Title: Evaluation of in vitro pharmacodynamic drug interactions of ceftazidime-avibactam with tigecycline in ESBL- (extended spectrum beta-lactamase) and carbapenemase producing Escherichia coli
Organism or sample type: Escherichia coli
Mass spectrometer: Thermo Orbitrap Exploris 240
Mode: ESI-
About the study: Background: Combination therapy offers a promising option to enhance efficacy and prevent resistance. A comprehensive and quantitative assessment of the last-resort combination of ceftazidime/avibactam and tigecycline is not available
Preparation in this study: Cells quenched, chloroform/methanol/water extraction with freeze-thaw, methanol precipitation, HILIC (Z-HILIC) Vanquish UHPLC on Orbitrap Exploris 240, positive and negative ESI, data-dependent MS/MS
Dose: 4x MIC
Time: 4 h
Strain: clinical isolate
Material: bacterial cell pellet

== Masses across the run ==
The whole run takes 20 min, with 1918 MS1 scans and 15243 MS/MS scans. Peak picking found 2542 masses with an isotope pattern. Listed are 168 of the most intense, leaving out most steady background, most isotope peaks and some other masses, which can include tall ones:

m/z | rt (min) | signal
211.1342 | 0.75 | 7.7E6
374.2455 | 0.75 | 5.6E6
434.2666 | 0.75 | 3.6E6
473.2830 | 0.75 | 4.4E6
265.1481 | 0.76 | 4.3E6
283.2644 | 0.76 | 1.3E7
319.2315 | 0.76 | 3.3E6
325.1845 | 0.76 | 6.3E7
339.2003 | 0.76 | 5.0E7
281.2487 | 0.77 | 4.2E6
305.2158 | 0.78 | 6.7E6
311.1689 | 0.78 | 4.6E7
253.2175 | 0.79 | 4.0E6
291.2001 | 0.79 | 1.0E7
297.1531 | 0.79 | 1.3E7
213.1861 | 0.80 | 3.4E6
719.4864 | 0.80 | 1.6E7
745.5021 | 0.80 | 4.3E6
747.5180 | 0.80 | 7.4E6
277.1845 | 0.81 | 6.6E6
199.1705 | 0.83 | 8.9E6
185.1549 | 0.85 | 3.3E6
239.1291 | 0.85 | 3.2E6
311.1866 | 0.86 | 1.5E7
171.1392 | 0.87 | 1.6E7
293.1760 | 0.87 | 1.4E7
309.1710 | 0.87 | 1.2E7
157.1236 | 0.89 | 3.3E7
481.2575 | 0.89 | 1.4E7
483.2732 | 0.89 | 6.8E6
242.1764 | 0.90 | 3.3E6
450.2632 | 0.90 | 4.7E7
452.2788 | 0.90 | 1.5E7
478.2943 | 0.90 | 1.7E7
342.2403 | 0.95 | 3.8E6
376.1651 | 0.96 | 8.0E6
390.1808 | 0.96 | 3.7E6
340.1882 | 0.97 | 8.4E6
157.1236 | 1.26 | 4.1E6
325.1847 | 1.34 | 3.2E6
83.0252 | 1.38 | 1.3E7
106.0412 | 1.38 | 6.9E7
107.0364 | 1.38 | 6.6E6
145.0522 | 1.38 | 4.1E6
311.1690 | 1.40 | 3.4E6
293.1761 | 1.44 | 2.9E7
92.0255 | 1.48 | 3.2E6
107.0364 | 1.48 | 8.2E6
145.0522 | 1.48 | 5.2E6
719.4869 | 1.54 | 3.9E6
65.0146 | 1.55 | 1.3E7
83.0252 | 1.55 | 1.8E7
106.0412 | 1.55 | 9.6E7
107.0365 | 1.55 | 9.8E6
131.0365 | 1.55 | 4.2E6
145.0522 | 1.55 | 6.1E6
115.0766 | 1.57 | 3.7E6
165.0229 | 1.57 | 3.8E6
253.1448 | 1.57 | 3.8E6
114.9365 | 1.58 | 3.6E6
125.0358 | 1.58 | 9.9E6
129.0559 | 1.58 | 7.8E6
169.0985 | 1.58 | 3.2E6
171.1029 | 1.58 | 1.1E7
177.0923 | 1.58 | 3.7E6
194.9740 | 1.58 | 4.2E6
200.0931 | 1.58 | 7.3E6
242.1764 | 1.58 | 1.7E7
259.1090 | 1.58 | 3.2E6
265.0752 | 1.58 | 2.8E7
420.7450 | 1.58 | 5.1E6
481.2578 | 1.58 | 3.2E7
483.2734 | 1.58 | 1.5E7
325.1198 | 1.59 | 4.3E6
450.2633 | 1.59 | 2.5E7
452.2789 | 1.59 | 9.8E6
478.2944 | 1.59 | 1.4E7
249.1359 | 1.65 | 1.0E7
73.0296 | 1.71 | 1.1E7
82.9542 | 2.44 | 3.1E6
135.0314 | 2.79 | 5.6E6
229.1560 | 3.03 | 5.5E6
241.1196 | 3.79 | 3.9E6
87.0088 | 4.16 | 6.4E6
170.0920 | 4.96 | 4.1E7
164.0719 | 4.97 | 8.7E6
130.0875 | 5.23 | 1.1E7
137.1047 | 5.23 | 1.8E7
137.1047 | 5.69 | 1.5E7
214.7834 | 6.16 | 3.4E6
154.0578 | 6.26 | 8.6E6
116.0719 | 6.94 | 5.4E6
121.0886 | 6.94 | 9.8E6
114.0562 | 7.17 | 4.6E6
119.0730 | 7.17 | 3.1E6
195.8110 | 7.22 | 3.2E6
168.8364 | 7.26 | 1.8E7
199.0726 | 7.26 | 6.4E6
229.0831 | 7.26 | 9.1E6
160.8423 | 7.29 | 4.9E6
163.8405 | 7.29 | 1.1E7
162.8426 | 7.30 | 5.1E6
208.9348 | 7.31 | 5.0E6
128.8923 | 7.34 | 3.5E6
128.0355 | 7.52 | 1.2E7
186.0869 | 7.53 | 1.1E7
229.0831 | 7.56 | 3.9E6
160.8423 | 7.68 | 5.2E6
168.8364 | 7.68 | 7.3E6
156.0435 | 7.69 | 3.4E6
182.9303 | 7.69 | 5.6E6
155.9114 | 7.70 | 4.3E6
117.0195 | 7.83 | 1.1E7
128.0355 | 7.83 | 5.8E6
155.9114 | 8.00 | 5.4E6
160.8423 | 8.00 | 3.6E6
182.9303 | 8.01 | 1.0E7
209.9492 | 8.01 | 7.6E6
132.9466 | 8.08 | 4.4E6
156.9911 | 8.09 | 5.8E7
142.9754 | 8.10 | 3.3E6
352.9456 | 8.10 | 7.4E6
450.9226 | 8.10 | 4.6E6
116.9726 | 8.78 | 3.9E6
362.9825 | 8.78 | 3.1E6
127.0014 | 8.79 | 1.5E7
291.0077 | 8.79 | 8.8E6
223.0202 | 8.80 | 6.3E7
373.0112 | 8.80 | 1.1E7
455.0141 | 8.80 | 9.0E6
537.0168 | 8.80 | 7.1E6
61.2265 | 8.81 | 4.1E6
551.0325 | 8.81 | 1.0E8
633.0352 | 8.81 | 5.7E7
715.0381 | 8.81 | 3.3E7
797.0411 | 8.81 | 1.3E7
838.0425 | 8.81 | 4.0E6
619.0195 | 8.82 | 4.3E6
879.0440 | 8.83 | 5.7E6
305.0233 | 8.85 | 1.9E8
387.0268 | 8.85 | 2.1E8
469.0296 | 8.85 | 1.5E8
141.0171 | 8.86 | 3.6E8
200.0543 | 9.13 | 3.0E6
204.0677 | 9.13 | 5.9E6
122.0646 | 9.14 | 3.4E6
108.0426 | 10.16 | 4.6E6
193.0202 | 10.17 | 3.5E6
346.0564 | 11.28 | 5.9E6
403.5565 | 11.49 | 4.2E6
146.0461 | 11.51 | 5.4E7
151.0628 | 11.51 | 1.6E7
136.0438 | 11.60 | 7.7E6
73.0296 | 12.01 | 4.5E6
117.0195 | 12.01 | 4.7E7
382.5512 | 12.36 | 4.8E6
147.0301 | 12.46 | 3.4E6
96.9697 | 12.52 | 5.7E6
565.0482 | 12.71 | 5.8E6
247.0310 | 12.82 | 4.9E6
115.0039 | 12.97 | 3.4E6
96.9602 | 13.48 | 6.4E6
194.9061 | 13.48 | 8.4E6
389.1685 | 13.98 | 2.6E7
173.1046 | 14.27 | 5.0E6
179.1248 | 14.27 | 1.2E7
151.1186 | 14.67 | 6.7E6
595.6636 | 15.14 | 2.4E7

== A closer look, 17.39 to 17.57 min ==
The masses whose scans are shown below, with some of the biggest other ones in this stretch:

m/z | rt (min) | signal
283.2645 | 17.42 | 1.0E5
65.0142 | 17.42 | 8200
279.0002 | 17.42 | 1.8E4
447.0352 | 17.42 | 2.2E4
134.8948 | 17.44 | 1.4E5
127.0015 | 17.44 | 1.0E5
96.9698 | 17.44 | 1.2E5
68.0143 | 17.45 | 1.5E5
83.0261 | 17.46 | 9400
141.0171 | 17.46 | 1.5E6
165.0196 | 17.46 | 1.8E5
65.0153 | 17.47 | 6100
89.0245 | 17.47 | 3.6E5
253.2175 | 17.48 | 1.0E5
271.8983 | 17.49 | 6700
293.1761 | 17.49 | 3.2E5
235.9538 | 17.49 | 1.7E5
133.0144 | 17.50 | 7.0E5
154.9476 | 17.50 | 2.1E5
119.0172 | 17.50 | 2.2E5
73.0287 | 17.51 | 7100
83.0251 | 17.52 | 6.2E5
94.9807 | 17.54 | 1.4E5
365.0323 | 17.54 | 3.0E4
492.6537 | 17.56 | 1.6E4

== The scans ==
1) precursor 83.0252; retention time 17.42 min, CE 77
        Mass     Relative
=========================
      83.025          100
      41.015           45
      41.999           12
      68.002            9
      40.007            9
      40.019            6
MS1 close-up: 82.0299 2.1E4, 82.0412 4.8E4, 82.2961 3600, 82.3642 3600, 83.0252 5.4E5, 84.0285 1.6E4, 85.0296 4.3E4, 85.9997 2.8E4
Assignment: Likely formula C3H4N2O ([M-H]-, ion C3H3N2O-). Confidence 0.98.
Possible structures for C3H4N2O [M-H]- (probability):
- N-cyanoacetamide, CC(=O)NC#N, p=31%
- not listed, p=69%
Fragment ions:
- m/z 40.019 C2H2N- (loss of HNCO)
- m/z 41.999 CNO- (loss of C2H3N)
- m/z 68.002 C2N2O-•
- m/z 83.025 precursor

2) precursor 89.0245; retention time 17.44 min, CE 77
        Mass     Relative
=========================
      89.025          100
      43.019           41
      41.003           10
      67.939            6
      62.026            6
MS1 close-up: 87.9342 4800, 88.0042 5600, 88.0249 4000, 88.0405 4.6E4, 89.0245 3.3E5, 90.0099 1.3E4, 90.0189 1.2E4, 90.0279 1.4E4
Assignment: Ion formula C3H5O3-; adduct and structure open. Confidence 1.00.
Fragment ions:
- m/z 41.003 C2HO- (loss of CH4O2)
- m/z 43.019 C2H3O- (loss of CH2O2)
- m/z 89.025 precursor

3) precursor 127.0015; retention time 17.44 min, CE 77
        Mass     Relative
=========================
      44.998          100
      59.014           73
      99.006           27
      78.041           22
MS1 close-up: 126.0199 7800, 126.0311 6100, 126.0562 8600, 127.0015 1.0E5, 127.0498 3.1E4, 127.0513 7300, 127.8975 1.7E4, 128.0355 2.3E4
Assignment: Probably not a sample metabolite as such: salt cluster ion, C3H4O4Na-. Confidence 0.97.

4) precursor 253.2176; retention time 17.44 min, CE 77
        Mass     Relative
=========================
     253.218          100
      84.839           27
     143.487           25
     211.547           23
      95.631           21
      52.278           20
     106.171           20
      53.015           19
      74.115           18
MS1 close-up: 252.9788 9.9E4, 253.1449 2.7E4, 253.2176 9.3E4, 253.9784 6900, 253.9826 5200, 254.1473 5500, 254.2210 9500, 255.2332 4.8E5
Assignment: Ion formula C16H29O2-; adduct and structure open. A better scan would help confirm this. Much of the strong signal is not assigned to this ion. The spectrum may be mixed.

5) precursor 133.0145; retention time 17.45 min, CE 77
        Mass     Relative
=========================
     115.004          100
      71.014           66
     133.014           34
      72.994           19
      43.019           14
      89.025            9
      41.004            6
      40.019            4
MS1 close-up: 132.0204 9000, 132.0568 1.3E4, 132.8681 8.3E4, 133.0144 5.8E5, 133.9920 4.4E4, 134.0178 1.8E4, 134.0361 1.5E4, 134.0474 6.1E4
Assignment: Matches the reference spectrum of Malic acid. Formula C4H6O5, ion [M-H]-, structure O=C(O)CC(O)C(=O)O.
Fragment ions:
- m/z 41.004 C2HO- (loss of C2H4O4)
- m/z 43.019 C2H3O- (loss of C2H2O4)
- m/z 71.014 C3H3O2- (loss of CH2O3)
- m/z 72.994 C2HO3- (loss of C2H4O2)
- m/z 89.025 C3H5O3- (loss of CO2)
- m/z 115.004 C4H3O4- (loss of H2O)
- m/z 133.014 precursor

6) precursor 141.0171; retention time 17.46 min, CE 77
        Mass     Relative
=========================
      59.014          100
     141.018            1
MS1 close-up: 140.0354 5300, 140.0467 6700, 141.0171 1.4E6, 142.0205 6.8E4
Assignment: Best ion formula, uncertain: C4H6NaO4-. This ion alone may not settle the call. Confidence 0.88.
Fragment ions:
- m/z 59.014 C2H3O2- (loss of C2H3NaO2)
- m/z 141.018 precursor

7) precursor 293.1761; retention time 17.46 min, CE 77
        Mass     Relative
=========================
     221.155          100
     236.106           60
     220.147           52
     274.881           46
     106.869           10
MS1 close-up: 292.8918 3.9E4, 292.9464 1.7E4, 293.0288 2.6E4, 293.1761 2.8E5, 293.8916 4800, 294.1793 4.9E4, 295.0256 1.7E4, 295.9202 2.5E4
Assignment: Ion formula C17H25O4-; adduct and structure open. Confidence 1.00.
Fragment ions:
- m/z 220.147 C14H20O2-•
- m/z 221.155 C14H21O2- (loss of C3H4O2)
- m/z 236.106 C13H16O4-•

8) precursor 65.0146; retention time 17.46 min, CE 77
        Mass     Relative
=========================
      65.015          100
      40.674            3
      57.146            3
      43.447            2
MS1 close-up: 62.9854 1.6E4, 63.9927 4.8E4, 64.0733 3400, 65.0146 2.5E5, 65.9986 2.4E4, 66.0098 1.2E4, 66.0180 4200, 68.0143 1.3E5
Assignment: Best ion formula, uncertain: C3HN2-. A better scan would help confirm this.

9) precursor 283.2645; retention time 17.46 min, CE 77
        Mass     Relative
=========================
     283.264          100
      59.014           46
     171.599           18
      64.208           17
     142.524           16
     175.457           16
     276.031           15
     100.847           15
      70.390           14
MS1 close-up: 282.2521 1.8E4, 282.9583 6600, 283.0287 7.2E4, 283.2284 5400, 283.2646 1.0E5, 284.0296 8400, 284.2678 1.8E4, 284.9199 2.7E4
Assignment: Ion formula C18H35O2-; adduct and structure open. A better scan would help confirm this.

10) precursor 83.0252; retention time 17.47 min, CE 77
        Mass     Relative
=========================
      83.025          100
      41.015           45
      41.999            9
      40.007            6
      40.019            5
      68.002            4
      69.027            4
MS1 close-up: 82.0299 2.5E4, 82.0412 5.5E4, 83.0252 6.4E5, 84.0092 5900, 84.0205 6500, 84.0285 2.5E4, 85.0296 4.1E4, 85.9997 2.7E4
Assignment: Likely formula C3H4N2O ([M-H]-, ion C3H3N2O-). Confidence 0.98.
Possible structures for C3H4N2O [M-H]- (probability):
- N-cyanoacetamide, CC(=O)NC#N, p=31%
- not listed, p=69%
Fragment ions:
- m/z 40.019 C2H2N- (loss of HNCO)
- m/z 41.999 CNO- (loss of C2H3N)
- m/z 83.025 precursor

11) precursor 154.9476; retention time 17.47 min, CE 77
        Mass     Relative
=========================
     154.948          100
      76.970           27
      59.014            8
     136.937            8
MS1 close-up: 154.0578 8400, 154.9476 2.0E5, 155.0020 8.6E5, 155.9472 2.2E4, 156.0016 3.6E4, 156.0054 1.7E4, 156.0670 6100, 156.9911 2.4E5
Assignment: Ion formula C2H3O4S2-; adduct and structure open. A better scan would help confirm this. Confidence 0.90. The spectrum may be mixed.
Fragment ions:
- m/z 59.014 C2H3O2- (loss of O2S2)
- m/z 76.970 CHO2S- (loss of CH2O2S)
- m/z 136.937 C2HO3S2- (loss of H2O)
- m/z 154.948 precursor

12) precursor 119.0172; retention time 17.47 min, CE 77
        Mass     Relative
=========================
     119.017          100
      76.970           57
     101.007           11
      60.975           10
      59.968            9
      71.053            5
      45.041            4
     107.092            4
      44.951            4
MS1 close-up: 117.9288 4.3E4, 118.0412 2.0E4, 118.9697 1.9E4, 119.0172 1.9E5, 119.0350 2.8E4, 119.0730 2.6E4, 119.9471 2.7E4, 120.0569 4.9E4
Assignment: Best ion formula, uncertain: C4H7O2S-. Confidence 0.51. Likely class: Sulfonyls.
Fragment ions:
- m/z 60.975 CHOS- (loss of C3H6O)
- m/z 76.970 CHO2S- (loss of C3H6)
- m/z 101.007 C4H5OS- (loss of H2O)
- m/z 119.017 precursor

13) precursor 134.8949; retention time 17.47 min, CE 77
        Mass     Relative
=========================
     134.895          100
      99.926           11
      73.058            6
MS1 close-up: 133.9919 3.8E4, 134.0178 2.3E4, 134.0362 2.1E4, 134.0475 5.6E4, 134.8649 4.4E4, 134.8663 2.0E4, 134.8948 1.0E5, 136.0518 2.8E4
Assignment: Likely inorganic or metal-containing ion. A better scan would help confirm this. Confidence 0.78. The spectrum may be mixed.

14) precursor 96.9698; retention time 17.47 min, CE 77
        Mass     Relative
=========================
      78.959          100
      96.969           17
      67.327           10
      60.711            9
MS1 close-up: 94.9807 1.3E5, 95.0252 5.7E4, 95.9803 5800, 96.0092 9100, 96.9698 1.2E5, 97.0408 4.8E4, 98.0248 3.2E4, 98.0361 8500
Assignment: Best ion formula, uncertain: CH2ClO3-. A better scan would help confirm this. Confidence 0.90.
Possible structures for CH3ClO3 [M-H]- (probability):
- chloromethanetriol, OC(O)(O)Cl, p=23%
- not listed, p=77%
Fragment ions:
- m/z 78.959 CClO2- (loss of H2O)
- m/z 96.969 precursor

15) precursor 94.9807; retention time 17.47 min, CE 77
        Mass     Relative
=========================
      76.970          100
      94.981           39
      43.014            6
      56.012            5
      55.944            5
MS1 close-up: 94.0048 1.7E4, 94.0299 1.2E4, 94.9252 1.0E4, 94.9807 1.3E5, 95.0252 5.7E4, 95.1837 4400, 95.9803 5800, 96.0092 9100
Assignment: Ion formula CH3O3S-; adduct and structure open. A better scan would help confirm this. Confidence 0.98.
Possible structures for CH4O3S [M-H]- (probability):
- Methanesulfonic acid, CS(=O)(=O)O, p=22%
- C=S(=O)(O)O, p=5%
- hydroxymethanesulfinic acid, O=S(O)CO, p=3%
- not listed, p=70%
Fragment ions:
- m/z 76.970 CHO2S- (loss of H2O)
- m/z 94.981 precursor

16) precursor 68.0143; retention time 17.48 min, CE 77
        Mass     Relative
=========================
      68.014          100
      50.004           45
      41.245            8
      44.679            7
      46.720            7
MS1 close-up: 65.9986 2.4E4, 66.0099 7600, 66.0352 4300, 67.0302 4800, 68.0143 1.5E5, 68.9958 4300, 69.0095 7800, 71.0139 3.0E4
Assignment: Likely formula C3H3NO ([M-H]-, ion C3H2NO-). A better scan would help confirm this. Confidence 0.91.
Possible structures for C3H3NO [M-H]- (probability):
- Propiolamide, C#CC(N)=O, p=4%
- 2-aminocycloprop-2-en-1-one, Nc1cc1=O, p=3%
- 3-oxopropanenitrile, N#CCC=O, p=3%
- not listed, p=90%
Fragment ions:
- m/z 50.004 C3N- (loss of H2O)
- m/z 68.014 precursor

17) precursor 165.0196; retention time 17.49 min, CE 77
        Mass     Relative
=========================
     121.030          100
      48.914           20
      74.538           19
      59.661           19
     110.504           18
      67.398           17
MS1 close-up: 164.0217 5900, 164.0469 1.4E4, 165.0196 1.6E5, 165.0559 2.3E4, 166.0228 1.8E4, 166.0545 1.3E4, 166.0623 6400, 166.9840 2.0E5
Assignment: Likely formula C8H6O4 ([M-H]-, ion C8H5O4-). A better scan would help confirm this. Confidence 0.90.
Fragment ions:
- m/z 121.030 C7H5O2- (loss of CO2)

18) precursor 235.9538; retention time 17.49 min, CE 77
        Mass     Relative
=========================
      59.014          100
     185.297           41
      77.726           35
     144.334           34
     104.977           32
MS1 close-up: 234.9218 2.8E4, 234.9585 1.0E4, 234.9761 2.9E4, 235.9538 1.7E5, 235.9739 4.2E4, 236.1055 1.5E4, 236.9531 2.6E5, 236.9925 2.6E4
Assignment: Likely inorganic or metal-containing ion. A better scan would help confirm this. Confidence 0.78.

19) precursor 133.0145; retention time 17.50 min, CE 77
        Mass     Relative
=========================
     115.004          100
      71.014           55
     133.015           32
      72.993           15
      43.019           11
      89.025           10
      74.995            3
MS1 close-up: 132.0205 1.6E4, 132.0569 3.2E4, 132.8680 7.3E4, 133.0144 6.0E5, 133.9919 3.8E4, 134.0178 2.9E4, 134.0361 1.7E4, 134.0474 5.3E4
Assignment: Neutral formula C4H6O5 ([M-H]-); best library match Malic acid, SMILES O=C(O)CC(O)C(=O)O.
Fragment ions:
- m/z 43.019 C2H3O- (loss of C2H2O4)
- m/z 71.014 C3H3O2- (loss of CH2O3)
- m/z 72.993 C2HO3- (loss of C2H4O2)
- m/z 89.025 C3H5O3- (loss of CO2)
- m/z 115.004 C4H3O4- (loss of H2O)
- m/z 133.015 precursor

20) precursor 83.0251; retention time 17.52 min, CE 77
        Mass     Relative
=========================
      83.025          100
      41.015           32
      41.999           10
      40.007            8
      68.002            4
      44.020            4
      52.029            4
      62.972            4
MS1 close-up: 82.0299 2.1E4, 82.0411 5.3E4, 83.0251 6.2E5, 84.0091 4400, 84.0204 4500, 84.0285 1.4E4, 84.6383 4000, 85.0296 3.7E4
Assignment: Likely formula C3H4N2O ([M-H]-, ion C3H3N2O-). Confidence 0.95.
Possible structures for C3H4N2O [M-H]- (probability):
- N-cyanoacetamide, CC(=O)NC#N, p=30%
- not listed, p=70%
Fragment ions:
- m/z 41.999 CNO- (loss of C2H3N)
- m/z 68.002 C2N2O-•
- m/z 83.025 precursor

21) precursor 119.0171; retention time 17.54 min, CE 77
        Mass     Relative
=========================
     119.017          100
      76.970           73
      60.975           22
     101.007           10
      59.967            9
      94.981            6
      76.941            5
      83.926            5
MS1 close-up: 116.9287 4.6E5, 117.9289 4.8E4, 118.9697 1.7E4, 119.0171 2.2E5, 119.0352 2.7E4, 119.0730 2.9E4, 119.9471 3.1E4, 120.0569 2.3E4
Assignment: Best ion formula, uncertain: C4H7O2S-. Confidence 0.51.
Fragment ions:
- m/z 60.975 CHOS- (loss of C3H6O)
- m/z 76.970 CHO2S- (loss of C3H6)
- m/z 101.007 C4H5OS- (loss of H2O)
- m/z 119.017 precursor

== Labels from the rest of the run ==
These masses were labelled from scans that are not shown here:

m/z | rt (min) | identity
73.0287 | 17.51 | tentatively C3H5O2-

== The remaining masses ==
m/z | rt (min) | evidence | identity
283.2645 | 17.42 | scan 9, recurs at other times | probably C18H35O2- (perhaps background, or a peak's tail)
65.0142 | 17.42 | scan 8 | tentatively C3HN2-
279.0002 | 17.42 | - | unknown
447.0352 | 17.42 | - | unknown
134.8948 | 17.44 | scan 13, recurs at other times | probably an inorganic or metal-containing ion (perhaps background, or a peak's tail)
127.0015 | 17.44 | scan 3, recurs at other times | probably a salt cluster ion (perhaps background, or a peak's tail)
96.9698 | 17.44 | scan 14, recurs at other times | tentatively CH2ClO3- (perhaps background, or a peak's tail)
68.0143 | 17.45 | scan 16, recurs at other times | probably C3H3NO [M-H]- (perhaps background, or a peak's tail)
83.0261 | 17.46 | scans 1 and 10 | probably C3H4N2O [M-H]-
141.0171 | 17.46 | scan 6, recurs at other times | tentatively C4H6NaO4- (perhaps background, or a peak's tail)
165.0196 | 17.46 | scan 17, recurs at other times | probably C8H6O4 [M-H]- (perhaps background, or a peak's tail)
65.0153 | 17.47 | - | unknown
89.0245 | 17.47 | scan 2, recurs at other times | C3H5O3- (perhaps background, or a peak's tail)
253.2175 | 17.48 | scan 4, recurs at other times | probably C16H29O2- (the spectrum may be mixed) (perhaps background, or a peak's tail)
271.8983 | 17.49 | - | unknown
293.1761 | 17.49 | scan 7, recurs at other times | C17H25O4- (perhaps background, or a peak's tail)
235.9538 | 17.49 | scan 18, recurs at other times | probably an inorganic or metal-containing ion (perhaps background, or a peak's tail)
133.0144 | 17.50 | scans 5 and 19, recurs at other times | putatively Malic acid, C4H6O5 [M-H]- (perhaps background, or a peak's tail)
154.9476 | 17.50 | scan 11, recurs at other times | probably C2H3O4S2- (the spectrum may be mixed) (perhaps background, or a peak's tail)
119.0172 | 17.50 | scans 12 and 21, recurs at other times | tentatively C4H7O2S- (perhaps background, or a peak's tail)
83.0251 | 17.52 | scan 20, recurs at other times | probably C3H4N2O [M-H]- (perhaps background, or a peak's tail)
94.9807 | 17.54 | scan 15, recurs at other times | probably CH3O3S- (perhaps background, or a peak's tail)
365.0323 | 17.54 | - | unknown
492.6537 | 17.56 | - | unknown